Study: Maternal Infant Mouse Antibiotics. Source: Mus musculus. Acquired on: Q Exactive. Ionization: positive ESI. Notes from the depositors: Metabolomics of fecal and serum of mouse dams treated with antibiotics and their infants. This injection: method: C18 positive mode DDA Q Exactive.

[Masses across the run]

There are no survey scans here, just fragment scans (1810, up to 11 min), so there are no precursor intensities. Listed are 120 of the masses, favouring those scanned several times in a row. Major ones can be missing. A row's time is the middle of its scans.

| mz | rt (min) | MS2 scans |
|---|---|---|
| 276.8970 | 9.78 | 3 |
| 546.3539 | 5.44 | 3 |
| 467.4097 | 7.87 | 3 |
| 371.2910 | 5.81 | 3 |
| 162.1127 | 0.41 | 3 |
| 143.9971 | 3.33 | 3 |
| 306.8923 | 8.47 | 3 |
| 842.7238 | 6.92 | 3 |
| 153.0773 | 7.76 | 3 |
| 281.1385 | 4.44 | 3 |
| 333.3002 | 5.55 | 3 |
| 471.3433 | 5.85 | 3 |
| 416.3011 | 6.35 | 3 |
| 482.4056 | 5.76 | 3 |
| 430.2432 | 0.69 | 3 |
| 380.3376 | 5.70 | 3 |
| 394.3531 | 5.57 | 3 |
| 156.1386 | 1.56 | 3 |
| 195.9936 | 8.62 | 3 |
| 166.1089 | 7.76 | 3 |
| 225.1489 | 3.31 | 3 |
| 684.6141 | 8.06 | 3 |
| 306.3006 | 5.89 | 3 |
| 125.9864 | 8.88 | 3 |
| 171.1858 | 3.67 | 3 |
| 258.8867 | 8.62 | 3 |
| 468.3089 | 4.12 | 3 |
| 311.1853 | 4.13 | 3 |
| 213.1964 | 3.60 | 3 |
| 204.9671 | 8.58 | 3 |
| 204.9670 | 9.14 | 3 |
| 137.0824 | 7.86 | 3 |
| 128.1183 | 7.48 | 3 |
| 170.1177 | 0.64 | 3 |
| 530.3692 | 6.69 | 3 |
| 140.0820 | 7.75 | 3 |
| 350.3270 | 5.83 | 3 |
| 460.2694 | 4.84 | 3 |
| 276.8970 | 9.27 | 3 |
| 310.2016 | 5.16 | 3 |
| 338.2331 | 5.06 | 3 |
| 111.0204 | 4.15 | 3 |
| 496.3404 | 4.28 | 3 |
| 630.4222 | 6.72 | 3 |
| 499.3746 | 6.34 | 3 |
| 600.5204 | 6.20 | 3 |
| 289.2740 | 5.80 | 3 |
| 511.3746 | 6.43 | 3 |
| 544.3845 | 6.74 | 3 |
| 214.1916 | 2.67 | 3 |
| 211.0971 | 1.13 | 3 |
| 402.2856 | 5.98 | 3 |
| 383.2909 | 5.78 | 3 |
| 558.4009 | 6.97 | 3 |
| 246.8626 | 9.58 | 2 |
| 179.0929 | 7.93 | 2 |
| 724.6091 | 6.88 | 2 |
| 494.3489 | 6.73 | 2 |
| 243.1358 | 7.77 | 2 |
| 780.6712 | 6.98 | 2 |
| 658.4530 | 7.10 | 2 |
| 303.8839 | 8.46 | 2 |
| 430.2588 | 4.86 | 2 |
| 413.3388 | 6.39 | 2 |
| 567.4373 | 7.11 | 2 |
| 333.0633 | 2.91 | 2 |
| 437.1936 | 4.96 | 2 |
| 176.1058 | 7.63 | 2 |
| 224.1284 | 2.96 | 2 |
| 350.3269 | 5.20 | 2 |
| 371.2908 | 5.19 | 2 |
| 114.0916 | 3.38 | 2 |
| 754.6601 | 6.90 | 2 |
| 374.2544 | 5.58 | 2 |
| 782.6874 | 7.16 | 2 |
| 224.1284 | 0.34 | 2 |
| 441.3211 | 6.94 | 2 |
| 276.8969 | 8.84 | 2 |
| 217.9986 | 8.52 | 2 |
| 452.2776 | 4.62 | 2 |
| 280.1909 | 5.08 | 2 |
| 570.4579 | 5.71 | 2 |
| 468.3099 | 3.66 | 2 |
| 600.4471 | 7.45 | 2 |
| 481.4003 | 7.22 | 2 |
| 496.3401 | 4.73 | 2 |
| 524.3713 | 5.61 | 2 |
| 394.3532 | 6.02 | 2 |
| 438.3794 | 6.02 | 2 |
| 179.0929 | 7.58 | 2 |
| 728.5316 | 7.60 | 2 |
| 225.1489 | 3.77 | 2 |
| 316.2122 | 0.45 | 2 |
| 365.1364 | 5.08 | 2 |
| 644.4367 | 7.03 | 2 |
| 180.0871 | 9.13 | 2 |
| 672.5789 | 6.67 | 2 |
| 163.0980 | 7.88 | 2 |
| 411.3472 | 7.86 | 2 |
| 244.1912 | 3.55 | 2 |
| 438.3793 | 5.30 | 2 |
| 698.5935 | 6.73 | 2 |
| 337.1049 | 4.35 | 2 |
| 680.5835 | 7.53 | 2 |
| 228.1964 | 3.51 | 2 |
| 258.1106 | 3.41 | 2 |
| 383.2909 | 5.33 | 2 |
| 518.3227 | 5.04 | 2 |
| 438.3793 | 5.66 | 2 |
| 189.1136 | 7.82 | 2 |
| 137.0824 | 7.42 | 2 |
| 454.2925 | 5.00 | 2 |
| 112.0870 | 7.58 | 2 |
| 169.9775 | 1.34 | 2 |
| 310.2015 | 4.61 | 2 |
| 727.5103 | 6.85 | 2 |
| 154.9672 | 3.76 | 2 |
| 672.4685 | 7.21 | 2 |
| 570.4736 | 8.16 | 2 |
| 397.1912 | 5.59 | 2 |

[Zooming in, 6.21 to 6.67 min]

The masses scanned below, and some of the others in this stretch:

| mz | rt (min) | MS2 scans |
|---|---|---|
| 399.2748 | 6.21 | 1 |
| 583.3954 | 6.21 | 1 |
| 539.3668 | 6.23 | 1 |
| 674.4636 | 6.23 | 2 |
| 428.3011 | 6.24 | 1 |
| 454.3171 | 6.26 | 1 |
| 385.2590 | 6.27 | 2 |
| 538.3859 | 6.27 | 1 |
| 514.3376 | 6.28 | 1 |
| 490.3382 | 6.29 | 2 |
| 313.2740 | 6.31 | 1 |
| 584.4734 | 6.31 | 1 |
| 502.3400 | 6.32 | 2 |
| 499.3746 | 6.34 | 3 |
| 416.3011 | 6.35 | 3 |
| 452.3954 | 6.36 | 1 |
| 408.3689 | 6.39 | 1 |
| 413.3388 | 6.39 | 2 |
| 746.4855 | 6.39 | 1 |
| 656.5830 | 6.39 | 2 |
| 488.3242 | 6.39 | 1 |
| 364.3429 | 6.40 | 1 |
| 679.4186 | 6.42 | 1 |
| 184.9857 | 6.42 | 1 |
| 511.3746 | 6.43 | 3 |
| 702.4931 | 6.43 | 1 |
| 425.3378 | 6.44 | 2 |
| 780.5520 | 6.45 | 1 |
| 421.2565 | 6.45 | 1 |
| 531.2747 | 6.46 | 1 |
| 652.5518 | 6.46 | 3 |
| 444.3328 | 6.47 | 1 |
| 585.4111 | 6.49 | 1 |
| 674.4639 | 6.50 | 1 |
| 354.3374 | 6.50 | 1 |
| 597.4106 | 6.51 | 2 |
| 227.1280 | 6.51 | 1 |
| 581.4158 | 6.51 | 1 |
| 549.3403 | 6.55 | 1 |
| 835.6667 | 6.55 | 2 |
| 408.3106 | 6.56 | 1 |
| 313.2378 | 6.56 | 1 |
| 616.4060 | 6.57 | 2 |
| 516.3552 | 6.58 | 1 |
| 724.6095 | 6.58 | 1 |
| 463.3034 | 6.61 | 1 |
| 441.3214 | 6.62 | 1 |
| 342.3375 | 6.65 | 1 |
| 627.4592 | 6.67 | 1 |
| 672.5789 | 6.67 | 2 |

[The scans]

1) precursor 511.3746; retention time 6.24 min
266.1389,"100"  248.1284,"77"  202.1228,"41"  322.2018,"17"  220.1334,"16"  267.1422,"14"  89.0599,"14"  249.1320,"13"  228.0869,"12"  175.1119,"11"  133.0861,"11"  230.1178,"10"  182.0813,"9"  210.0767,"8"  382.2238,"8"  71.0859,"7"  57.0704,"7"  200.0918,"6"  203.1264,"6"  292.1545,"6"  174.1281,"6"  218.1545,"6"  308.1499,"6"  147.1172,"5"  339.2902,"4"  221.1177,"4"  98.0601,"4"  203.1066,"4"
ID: Tentative formulas, best first: C28H51N2O6+, score 0.70. Assuming C28H51N2O6+: peaks explained: 382.2238 C20H32NO6+, 339.2902 C21H39O3+, 322.2018 C18H28NO4+, 266.1389 C14H20NO4+, 248.1284 C14H18NO3+, 230.1178 C14H16NO2+, 228.0869 C10H14NO5+, 221.1177 C13H17O3+, 220.1334 C13H18NO2+, 218.1545 C14H20NO+, 210.0767 C10H12NO4+, 203.1066 C13H15O2+, 202.1228 C13H16NO+, 200.0918 C9H14NO4+, 182.0813 C9H12NO3+, 175.1119 C12H15O+, 174.1281 C12H16N+, 147.1172 C11H15+, 98.0601 C5H8NO+, 71.0859 C5H11+, 57.0704 C4H9+. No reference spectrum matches.

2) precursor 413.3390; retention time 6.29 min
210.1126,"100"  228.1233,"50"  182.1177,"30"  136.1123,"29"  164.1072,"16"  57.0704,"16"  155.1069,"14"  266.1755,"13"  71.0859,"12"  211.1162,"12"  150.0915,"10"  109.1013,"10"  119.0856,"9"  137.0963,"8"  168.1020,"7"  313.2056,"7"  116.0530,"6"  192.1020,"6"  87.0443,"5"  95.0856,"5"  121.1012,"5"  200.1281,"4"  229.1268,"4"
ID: Best ion formula, uncertain: C23H45N2O4+. (p = 0.78).
Annotated peaks: m/z 57.0704 C4H9+; m/z 71.0859 C5H11+; m/z 87.0443 C4H7O2+; m/z 95.0856 C7H11+; m/z 109.1013 C8H13+; m/z 119.0856 C9H11+; m/z 121.1012 C9H13+; m/z 136.1123 C9H14N+; m/z 137.0963 C9H13O+; m/z 150.0915 C9H12NO+; m/z 155.1069 C9H15O2+; m/z 164.1072 C10H14NO+; m/z 168.1020 C9H14NO2+; m/z 182.1177 C10H16NO2+; m/z 192.1020 C11H14NO2+; m/z 200.1281 C10H18NO3+; m/z 210.1126 C11H16NO3+; m/z 228.1233 C11H18NO4+

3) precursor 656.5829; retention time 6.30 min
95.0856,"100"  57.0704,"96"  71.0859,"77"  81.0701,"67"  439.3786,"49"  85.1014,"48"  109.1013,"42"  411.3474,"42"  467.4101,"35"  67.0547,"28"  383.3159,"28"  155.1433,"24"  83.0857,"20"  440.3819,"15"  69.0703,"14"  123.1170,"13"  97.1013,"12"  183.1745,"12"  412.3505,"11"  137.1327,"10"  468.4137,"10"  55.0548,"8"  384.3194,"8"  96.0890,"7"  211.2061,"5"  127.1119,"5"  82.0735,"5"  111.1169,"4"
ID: [M+NH4]+ of TG 36:0, C39H74O6 (rule-based lipid annotation).
Annotated peaks: m/z 55.0548 C4H7+; m/z 57.0704 C4H9+; m/z 67.0547 C5H7+; m/z 69.0703 C5H9+; m/z 71.0859 C5H11+; m/z 81.0701 C6H9+; m/z 83.0857 C6H11+; m/z 85.1014 C6H13+; m/z 95.0856 C7H11+; m/z 97.1013 C7H13+; m/z 109.1013 C8H13+; m/z 111.1169 C8H15+; m/z 123.1170 C9H15+; m/z 127.1119 C8H15O+; m/z 137.1327 C10H17+; m/z 155.1433 C10H19O+; m/z 183.1745 C12H23O+; m/z 211.2061 C14H27O+; m/z 383.3159 C23H43O4+; m/z 411.3474 C25H47O4+; m/z 439.3786 C27H51O4+; m/z 467.4101 C29H55O4+

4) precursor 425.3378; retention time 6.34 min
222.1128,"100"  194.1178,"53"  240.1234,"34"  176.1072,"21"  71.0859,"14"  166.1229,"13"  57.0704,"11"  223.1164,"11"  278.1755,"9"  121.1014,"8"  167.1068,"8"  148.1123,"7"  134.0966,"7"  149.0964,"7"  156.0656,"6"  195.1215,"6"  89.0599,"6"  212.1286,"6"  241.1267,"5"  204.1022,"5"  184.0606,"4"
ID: Likely formula C24H41NO4 ([M+NH4]+, ion C24H45N2O4+). (p = 0.94).
Annotated peaks: m/z 57.0704 C4H9+; m/z 71.0859 C5H11+; m/z 121.1014 C9H13+; m/z 134.0966 C9H12N+; m/z 148.1123 C10H14N+; m/z 149.0964 C10H13O+; m/z 156.0656 C7H10NO3+; m/z 166.1229 C10H16NO+; m/z 167.1068 C10H15O2+; m/z 176.1072 C11H14NO+; m/z 184.0606 C8H10NO4+; m/z 194.1178 C11H16NO2+; m/z 204.1022 C12H14NO2+; m/z 212.1286 C11H18NO3+; m/z 222.1128 C12H16NO3+; m/z 240.1234 C12H18NO4+

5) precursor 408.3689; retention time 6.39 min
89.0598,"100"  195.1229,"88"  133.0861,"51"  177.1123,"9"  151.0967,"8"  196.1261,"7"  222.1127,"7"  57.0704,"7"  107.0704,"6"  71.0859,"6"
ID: Tentatively 2-[2-[2-(2-tetradecoxyethoxy)ethoxy]ethoxy]ethanol, CCCCCCCCCCCCCCOCCOCCOCCOCCO or a related isomer (C22H46O5, [M+NH4]+). (p = 0.63).
Annotated peaks: m/z 57.0704 C4H9+; m/z 71.0859 C5H11+; m/z 107.0704 C4H11O3+; m/z 151.0967 C6H15O4+; m/z 195.1229 C8H19O5+

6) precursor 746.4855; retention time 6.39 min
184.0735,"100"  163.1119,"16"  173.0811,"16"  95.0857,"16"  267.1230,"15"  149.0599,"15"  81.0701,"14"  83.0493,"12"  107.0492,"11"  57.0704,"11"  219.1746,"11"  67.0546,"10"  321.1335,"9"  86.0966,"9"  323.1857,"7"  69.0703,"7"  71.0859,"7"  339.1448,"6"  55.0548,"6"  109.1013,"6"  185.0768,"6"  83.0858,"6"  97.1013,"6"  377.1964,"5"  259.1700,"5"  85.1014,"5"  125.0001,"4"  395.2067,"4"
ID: Tentative formulas, best first: C42H68NO10+, score 0.56. If right, neutral C42H67NO10, [M+H]+. Assuming C42H68NO10+: fragments: 395.2067 C21H31O7+, 377.1964 C21H29O6+, 339.1448 C17H23O7+, 323.1857 C18H27O5+, 321.1335 C17H21O6+, 267.1230 C14H19O5+, 259.1700 C17H23O2+, 219.1746 C15H23O+, 173.0811 C8H13O4+, 163.1119 C11H15O+, 149.0599 C9H9O2+, 109.1013 C8H13+, 107.0492 C7H7O+, 97.1013 C7H13+, 95.0857 C7H11+, 86.0966 C5H12N+, 85.1014 C6H13+, 83.0858 C6H11+, 83.0493 C5H7O+, 81.0701 C6H9+, 71.0859 C5H11+, 69.0703 C5H9+, 67.0546 C5H7+, 57.0704 C4H9+, 55.0548 C4H7+. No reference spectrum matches.

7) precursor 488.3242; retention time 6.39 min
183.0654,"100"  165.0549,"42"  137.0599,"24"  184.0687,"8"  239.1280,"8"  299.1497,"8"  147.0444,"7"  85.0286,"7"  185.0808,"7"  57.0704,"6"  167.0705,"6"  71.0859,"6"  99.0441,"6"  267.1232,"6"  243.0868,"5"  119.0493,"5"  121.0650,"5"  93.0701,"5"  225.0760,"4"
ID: Best ion formula, uncertain: C22H50NO8S+. This scan alone may not settle the call. (p = 0.72).
Candidates for C22H46O8S [M+NH4]+, with the chance of each: CCCCCCCCCCCCCCOCCOCCOCCOCCOS(=O)(=O)O 39%; other 61%
Annotated peaks: m/z 57.0704 C4H9+; m/z 71.0859 C5H11+; m/z 85.0286 C4H5O2+; m/z 93.0701 C7H9+; m/z 99.0441 C5H7O2+; m/z 119.0493 C8H7O+; m/z 121.0650 C8H9O+; m/z 137.0599 C8H9O2+; m/z 147.0444 C9H7O2+; m/z 165.0549 C9H9O3+; m/z 167.0705 C9H11O3+; m/z 183.0654 C9H11O4+; m/z 185.0808 C9H13O4+; m/z 239.1280 C13H19O4+

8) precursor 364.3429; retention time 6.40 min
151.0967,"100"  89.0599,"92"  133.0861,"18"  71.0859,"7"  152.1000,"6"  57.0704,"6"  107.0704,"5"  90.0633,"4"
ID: Tentatively 2-[2-(2-tetradecoxyethoxy)ethoxy]ethanol, CCCCCCCCCCCCCCOCCOCCOCCO or a related isomer (C20H42O4, [M+NH4]+). (p = 0.60). Class: Organooxygen compounds.
Annotated peaks: m/z 57.0704 C4H9+; m/z 71.0859 C5H11+; m/z 107.0704 C4H11O3+; m/z 151.0967 C6H15O4+

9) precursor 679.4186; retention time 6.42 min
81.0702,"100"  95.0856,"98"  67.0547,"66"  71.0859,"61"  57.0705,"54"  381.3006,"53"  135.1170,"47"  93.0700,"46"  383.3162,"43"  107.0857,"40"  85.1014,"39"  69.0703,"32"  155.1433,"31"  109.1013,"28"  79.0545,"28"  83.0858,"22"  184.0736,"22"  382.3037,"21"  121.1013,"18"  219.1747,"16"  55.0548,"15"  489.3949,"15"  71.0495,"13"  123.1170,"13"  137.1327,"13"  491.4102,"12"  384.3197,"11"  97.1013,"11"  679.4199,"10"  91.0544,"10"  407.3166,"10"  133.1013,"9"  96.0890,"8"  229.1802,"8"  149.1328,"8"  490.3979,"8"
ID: [M+Na]+ of C39H60O8; best candidate, uncertain: CC(C)(C)c1cc(CCC(=O)OCC(CO)(CO)COC(=O)CCc2cc(C(C)(C)C)c(O)c(C(C)(C)C)c2)cc(C(C)(C)C)c1O. This ion alone may not settle the call. (p = 0.56).
Annotated peaks: m/z 55.0548 C4H7+; m/z 57.0705 C4H9+; m/z 67.0547 C5H7+; m/z 69.0703 C5H9+; m/z 71.0495 C4H7O+; m/z 71.0859 C5H11+; m/z 79.0545 C6H7+; m/z 81.0702 C6H9+; m/z 83.0858 C6H11+; m/z 85.1014 C6H13+; m/z 91.0544 C7H7+; m/z 93.0700 C7H9+; m/z 95.0856 C7H11+; m/z 97.1013 C7H13+; m/z 107.0857 C8H11+; m/z 109.1013 C8H13+; m/z 121.1013 C9H13+; m/z 123.1170 C9H15+; m/z 133.1013 C10H13+; m/z 135.1170 C10H15+; m/z 137.1327 C10H17+; m/z 149.1328 C11H17+; m/z 155.1433 C10H19O+; m/z 219.1747 C15H23O+; m/z 229.1802 C13H25O3+; m/z 381.3006 C23H41O4+; m/z 383.3162 C23H43O4+; m/z 407.3166 C25H43O4+; m/z 489.3949 C31H53O4+; m/z 491.4102 C31H55O4+; m/z 679.4199 C39H60NaO8+ (precursor)

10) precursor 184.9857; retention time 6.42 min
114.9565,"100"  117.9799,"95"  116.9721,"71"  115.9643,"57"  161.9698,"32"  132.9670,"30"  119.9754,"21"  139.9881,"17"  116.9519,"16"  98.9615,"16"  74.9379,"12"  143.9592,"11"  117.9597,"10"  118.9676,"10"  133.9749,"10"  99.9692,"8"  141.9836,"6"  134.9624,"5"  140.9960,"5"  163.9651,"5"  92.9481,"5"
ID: Likely inorganic or metal-containing ion. (p = 0.80)

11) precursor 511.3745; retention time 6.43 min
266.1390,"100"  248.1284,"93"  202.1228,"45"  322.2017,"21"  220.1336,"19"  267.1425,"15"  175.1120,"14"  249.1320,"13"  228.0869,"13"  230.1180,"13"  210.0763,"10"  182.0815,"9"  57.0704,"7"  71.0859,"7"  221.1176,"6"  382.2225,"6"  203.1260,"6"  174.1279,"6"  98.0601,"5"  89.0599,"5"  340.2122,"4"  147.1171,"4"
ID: Tentative formulas, best first: C28H51N2O6+, score 0.61. Assuming C28H51N2O6+: assigned product ions: 382.2225 C20H32NO6+, 340.2122 C18H30NO5+, 322.2017 C18H28NO4+, 266.1390 C14H20NO4+, 248.1284 C14H18NO3+, 230.1180 C14H16NO2+, 228.0869 C10H14NO5+, 221.1176 C13H17O3+, 220.1336 C13H18NO2+, 210.0763 C10H12NO4+, 202.1228 C13H16NO+, 182.0815 C9H12NO3+, 175.1120 C12H15O+, 174.1279 C12H16N+, 147.1171 C11H15+, 98.0601 C5H8NO+, 71.0859 C5H11+, 57.0704 C4H9+. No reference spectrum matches.

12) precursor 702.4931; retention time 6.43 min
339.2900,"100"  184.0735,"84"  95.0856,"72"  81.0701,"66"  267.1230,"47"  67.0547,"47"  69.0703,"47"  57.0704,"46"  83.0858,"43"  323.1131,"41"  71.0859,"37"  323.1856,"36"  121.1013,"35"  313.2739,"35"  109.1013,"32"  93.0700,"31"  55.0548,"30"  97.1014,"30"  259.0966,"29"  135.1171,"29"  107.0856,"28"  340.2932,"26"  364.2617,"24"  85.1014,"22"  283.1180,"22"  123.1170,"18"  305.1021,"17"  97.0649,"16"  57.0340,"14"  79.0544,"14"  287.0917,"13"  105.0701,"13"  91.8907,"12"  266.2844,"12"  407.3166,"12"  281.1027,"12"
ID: Small ions: 135.1171 C10H15+, 123.1170 C9H15+, 121.1013 C9H13+, 109.1013 C8H13+, 107.0856 C8H11+, 105.0701 C8H9+, 97.1014 C7H13+, 97.0649 C6H9O+, 95.0856 C7H11+, 93.0700 C7H9+, 85.1014 C6H13+, 83.0858 C6H11+, 81.0701 C6H9+, 79.0544 C6H7+, 71.0859 C5H11+, 69.0703 C5H9+, 67.0547 C5H7+, 57.0704 C4H9+, 57.0340 C3H5O+. Tentative formulas, best first: C41H68NO8+, score 0.19. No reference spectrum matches.

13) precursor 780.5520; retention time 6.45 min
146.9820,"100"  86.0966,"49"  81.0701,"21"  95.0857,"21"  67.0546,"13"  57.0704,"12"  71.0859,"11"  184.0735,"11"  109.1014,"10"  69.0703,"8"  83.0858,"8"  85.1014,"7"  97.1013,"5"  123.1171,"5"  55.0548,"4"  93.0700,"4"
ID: Likely formula C42H80NO8P ([M+Na]+, ion C42H80NNaO8P+). (p = 0.87). Class: Glycerophospholipids.
Annotated peaks: m/z 55.0548 C4H7+; m/z 57.0704 C4H9+; m/z 67.0546 C5H7+; m/z 69.0703 C5H9+; m/z 71.0859 C5H11+; m/z 81.0701 C6H9+; m/z 83.0858 C6H11+; m/z 85.1014 C6H13+; m/z 86.0966 C5H12N+; m/z 93.0700 C7H9+; m/z 95.0857 C7H11+; m/z 97.1013 C7H13+; m/z 109.1014 C8H13+; m/z 123.1171 C9H15+; m/z 146.9820 C2H5NaO4P+

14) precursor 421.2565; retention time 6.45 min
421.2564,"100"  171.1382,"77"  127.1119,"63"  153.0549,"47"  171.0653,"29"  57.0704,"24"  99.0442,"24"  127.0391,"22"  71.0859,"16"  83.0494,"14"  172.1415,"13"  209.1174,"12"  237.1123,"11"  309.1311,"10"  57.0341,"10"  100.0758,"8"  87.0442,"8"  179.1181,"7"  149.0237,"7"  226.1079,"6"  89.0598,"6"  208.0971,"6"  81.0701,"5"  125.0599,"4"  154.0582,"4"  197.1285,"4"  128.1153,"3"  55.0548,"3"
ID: Best ion formula, uncertain: C22H38NaO6+. This scan alone may not settle the call. (p = 0.74).
Annotated peaks: m/z 55.0548 C4H7+; m/z 57.0341 C3H5O+; m/z 57.0704 C4H9+; m/z 71.0859 C5H11+; m/z 81.0701 C6H9+; m/z 83.0494 C5H7O+; m/z 87.0442 C4H7O2+; m/z 99.0442 C5H7O2+; m/z 125.0599 C7H9O2+; m/z 127.0391 C6H7O3+; m/z 127.1119 C8H15O+; m/z 149.0237 C8H5O3+; m/z 153.0549 C8H9O3+; m/z 171.0653 C8H11O4+; m/z 171.1382 C10H19O2+; m/z 209.1174 C12H17O3+; m/z 237.1123 C13H17O4+; m/z 309.1311 C14H22NaO6+; m/z 421.2564 C22H38NaO6+ (precursor)

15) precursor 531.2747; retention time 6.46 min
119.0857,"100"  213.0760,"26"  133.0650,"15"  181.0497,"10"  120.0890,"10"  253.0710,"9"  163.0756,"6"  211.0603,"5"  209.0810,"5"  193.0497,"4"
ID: Tentative formulas, best first: C33H39O6+, score 0.73; C25H43N2O8S+, score 0.21. Assuming C33H39O6+: assigned product ions: 253.0710 C12H13O6+, 213.0760 C10H13O5+, 211.0603 C10H11O5+, 209.0810 C11H13O4+, 193.0497 C10H9O4+, 181.0497 C9H9O4+, 163.0756 C10H11O2+, 133.0650 C9H9O+, 119.0857 C9H11+. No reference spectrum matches.

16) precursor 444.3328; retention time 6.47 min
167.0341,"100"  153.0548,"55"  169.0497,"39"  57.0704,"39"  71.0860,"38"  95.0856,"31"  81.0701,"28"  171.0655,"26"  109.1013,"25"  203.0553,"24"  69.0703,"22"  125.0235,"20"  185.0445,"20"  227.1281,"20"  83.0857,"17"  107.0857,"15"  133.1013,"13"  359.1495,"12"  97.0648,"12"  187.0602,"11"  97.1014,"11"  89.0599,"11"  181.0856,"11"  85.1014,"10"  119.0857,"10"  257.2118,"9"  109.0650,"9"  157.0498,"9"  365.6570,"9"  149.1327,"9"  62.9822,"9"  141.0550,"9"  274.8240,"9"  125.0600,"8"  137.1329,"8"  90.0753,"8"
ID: Best ion formula, uncertain: C24H46NO6+. (p = 0.56).
Annotated peaks: m/z 57.0704 C4H9+; m/z 69.0703 C5H9+; m/z 71.0860 C5H11+; m/z 81.0701 C6H9+; m/z 83.0857 C6H11+; m/z 85.1014 C6H13+; m/z 95.0856 C7H11+; m/z 97.0648 C6H9O+; m/z 97.1014 C7H13+; m/z 107.0857 C8H11+; m/z 109.0650 C7H9O+; m/z 109.1013 C8H13+; m/z 119.0857 C9H11+; m/z 125.0235 C6H5O3+; m/z 125.0600 C7H9O2+; m/z 133.1013 C10H13+; m/z 137.1329 C10H17+; m/z 141.0550 C7H9O3+; m/z 149.1327 C11H17+; m/z 153.0548 C8H9O3+; m/z 157.0498 C7H9O4+; m/z 167.0341 C8H7O4+; m/z 169.0497 C8H9O4+; m/z 171.0655 C8H11O4+; m/z 181.0856 C10H13O3+; m/z 185.0445 C8H9O5+; m/z 187.0602 C8H11O5+; m/z 203.0553 C8H11O6+; m/z 227.1281 C12H19O4+; m/z 257.2118 C15H29O3+

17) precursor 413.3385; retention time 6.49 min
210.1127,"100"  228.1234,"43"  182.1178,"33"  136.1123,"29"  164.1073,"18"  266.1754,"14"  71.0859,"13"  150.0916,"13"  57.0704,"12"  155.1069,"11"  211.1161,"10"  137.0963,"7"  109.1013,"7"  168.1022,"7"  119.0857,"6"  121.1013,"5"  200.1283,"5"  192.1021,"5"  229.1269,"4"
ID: Best ion formula, uncertain: C23H45N2O4+. (p = 0.78).
Annotated peaks: m/z 57.0704 C4H9+; m/z 71.0859 C5H11+; m/z 109.1013 C8H13+; m/z 119.0857 C9H11+; m/z 121.1013 C9H13+; m/z 136.1123 C9H14N+; m/z 137.0963 C9H13O+; m/z 150.0916 C9H12NO+; m/z 155.1069 C9H15O2+; m/z 164.1073 C10H14NO+; m/z 168.1022 C9H14NO2+; m/z 182.1178 C10H16NO2+; m/z 192.1021 C11H14NO2+; m/z 200.1283 C10H18NO3+; m/z 210.1127 C11H16NO3+; m/z 228.1234 C11H18NO4+

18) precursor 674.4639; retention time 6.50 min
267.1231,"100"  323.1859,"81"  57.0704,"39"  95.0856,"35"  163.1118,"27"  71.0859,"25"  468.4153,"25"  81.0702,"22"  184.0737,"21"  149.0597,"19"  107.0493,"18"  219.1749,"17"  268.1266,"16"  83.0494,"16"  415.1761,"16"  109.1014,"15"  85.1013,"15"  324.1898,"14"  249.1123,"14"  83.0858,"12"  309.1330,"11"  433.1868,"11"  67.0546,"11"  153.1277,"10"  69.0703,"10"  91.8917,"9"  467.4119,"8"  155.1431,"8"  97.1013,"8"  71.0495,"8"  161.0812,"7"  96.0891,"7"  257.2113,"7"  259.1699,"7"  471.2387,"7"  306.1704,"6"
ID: Appears at about the same time as scan 9, and together they fit one molecule, C39H60O8, as [M+Na]+ there and [M+NH4]+ here. [M+NH4]+ of C39H60O8; best candidate, uncertain: CC(C)(C)c1cc(CCC(=O)OCC(CO)(CO)COC(=O)CCc2cc(C(C)(C)C)c(O)c(C(C)(C)C)c2)cc(C(C)(C)C)c1O. (p = 0.64). Class: Benzene and substituted derivatives. This scan alone may not settle the call.
Candidates for C39H60O8 [M+NH4]+, with the chance of each: CC(C)(C)c1cc(CCC(=O)OCC(CO)(CO)COC(=O)CCc2cc(C(C)(C)C)c(O)c(C(C)(C)C)c2)cc(C(C)(C)C)c1O 64%; other 36%
Annotated peaks: m/z 57.0704 C4H9+; m/z 67.0546 C5H7+; m/z 69.0703 C5H9+; m/z 71.0495 C4H7O+; m/z 71.0859 C5H11+; m/z 81.0702 C6H9+; m/z 83.0494 C5H7O+; m/z 83.0858 C6H11+; m/z 85.1013 C6H13+; m/z 95.0856 C7H11+; m/z 97.1013 C7H13+; m/z 107.0493 C7H7O+; m/z 109.1014 C8H13+; m/z 149.0597 C9H9O2+; m/z 153.1277 C10H17O+; m/z 155.1431 C10H19O+; m/z 161.0812 C7H13O4+; m/z 163.1118 C11H15O+; m/z 219.1749 C15H23O+; m/z 249.1123 C14H17O4+; m/z 257.2113 C15H29O3+; m/z 259.1699 C17H23O2+; m/z 267.1231 C14H19O5+; m/z 306.1704 C17H24NO4+; m/z 309.1330 C16H21O6+; m/z 323.1859 C18H27O5+; m/z 433.1868 C23H29O8+

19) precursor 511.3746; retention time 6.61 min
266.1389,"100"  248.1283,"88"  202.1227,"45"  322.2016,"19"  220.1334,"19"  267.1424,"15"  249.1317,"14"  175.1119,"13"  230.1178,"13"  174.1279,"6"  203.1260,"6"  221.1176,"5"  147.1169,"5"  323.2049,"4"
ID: Best ion formula, uncertain: C28H51N2O6+. This ion alone may not settle the call. (p = 0.87).
Annotated peaks: m/z 147.1169 C11H15+; m/z 174.1279 C12H16N+; m/z 175.1119 C12H15O+; m/z 202.1227 C13H16NO+; m/z 220.1334 C13H18NO2+; m/z 221.1176 C13H17O3+; m/z 230.1178 C14H16NO2+; m/z 248.1283 C14H18NO3+; m/z 266.1389 C14H20NO4+; m/z 322.2016 C18H28NO4+

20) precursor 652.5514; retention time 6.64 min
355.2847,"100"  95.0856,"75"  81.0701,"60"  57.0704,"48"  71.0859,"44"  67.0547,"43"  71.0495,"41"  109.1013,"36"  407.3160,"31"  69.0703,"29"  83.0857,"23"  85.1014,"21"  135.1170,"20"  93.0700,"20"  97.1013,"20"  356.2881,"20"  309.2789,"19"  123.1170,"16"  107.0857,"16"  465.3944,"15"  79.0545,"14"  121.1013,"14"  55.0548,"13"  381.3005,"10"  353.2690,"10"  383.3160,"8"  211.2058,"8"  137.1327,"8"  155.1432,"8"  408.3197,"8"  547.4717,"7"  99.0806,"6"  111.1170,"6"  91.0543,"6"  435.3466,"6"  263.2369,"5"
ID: Likely formula C39H70O6 ([M+NH4]+, ion C39H74NO6+). (p = 0.92). Class: Glycerolipids.
Annotated peaks: m/z 55.0548 C4H7+; m/z 57.0704 C4H9+; m/z 67.0547 C5H7+; m/z 69.0703 C5H9+; m/z 71.0495 C4H7O+; m/z 71.0859 C5H11+; m/z 79.0545 C6H7+; m/z 81.0701 C6H9+; m/z 83.0857 C6H11+; m/z 85.1014 C6H13+; m/z 91.0543 C7H7+; m/z 93.0700 C7H9+; m/z 95.0856 C7H11+; m/z 97.1013 C7H13+; m/z 99.0806 C6H11O+; m/z 107.0857 C8H11+; m/z 109.1013 C8H13+; m/z 111.1170 C8H15+; m/z 121.1013 C9H13+; m/z 123.1170 C9H15+; m/z 135.1170 C10H15+; m/z 137.1327 C10H17+; m/z 155.1432 C10H19O+; m/z 211.2058 C14H27O+; m/z 263.2369 C18H31O+; m/z 309.2789 C20H37O2+; m/z 353.2690 C21H37O4+; m/z 355.2847 C21H39O4+; m/z 381.3005 C23H41O4+; m/z 383.3160 C23H43O4+; m/z 407.3160 C25H43O4+; m/z 435.3466 C27H47O4+; m/z 465.3944 C29H53O4+; m/z 547.4717 C35H63O4+

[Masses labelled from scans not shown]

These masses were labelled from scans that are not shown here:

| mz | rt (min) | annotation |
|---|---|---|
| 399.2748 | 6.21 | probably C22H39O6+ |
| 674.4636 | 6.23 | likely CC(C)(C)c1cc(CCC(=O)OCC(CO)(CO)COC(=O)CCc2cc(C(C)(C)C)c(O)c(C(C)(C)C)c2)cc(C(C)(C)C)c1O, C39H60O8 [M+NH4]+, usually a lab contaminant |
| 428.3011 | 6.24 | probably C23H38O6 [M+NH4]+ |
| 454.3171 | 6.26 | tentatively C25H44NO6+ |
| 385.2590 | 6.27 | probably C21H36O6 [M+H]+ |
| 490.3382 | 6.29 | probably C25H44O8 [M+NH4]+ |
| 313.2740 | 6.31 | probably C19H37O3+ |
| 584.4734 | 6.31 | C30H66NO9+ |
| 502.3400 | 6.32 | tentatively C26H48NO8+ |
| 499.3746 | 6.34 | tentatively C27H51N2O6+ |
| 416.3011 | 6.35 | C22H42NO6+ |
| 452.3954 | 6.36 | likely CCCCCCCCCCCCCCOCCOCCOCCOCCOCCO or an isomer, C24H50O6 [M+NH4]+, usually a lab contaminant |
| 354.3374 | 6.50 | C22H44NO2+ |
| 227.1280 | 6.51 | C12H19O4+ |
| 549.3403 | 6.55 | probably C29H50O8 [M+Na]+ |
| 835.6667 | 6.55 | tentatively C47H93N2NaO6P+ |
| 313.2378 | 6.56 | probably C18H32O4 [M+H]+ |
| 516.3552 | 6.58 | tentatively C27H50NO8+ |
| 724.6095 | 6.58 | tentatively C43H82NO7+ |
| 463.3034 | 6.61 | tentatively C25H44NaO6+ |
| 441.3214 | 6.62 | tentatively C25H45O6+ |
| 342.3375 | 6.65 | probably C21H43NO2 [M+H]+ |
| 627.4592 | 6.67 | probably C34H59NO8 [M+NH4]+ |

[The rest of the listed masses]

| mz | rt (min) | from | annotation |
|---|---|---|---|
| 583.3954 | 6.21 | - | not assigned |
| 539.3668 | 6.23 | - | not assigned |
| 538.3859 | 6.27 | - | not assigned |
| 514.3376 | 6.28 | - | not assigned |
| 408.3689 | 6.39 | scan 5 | tentatively 2-[2-[2-(2-tetradecoxyethoxy)ethoxy]ethoxy]ethanol or an isomer, C22H46O5 [M+NH4]+, usually a lab contaminant |
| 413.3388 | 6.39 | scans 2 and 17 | tentatively C23H45N2O4+ |
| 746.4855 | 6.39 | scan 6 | not assigned |
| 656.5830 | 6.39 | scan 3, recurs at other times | TG 36:0, C39H74O6 [M+NH4]+ (perhaps background, or a peak's tail) |
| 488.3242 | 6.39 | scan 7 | tentatively C22H50NO8S+ |
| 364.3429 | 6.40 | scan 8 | tentatively 2-[2-(2-tetradecoxyethoxy)ethoxy]ethanol or an isomer, C20H42O4 [M+NH4]+, usually a lab contaminant |
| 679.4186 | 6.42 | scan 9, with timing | probably [M+Na]+ of the molecule that gives 674.4639 (C39H60O8), usually a lab contaminant |
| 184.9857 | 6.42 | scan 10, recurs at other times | probably an inorganic or metal-containing ion (perhaps background, or a peak's tail) |
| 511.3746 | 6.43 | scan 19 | tentatively C28H51N2O6+ |
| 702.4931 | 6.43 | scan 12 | not assigned |
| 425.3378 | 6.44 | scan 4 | probably C24H41NO4 [M+NH4]+ |
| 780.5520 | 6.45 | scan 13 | probably C42H80NO8P [M+Na]+ |
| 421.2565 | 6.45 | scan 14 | tentatively C22H38NaO6+ |
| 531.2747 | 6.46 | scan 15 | not assigned |
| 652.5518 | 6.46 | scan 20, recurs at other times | probably C39H70O6 [M+NH4]+ (perhaps background, or a peak's tail) |
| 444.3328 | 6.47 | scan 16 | tentatively C24H46NO6+ |
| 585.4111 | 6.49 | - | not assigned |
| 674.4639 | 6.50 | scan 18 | tentatively CC(C)(C)c1cc(CCC(=O)OCC(CO)(CO)COC(=O)CCc2cc(C(C)(C)C)c(O)c(C(C)(C)C)c2)cc(C(C)(C)C)c1O, C39H60O8 [M+NH4]+, usually a lab contaminant |
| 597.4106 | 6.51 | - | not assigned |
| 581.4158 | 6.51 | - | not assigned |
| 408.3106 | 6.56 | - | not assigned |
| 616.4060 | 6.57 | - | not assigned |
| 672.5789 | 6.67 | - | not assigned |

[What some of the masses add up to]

- At 6.50 min, 2 masses probably come from one molecule, tentatively CC(C)(C)c1cc(CCC(=O)OCC(CO)(CO)COC(=O)CCc2cc(C(C)(C)C)c(O)c(C(C)(C)C)c2)cc(C(C)(C)C)c1O (C39H60O8), usually a lab contaminant: 674.4639 [M+NH4]+ and 679.4186 [M+Na]+.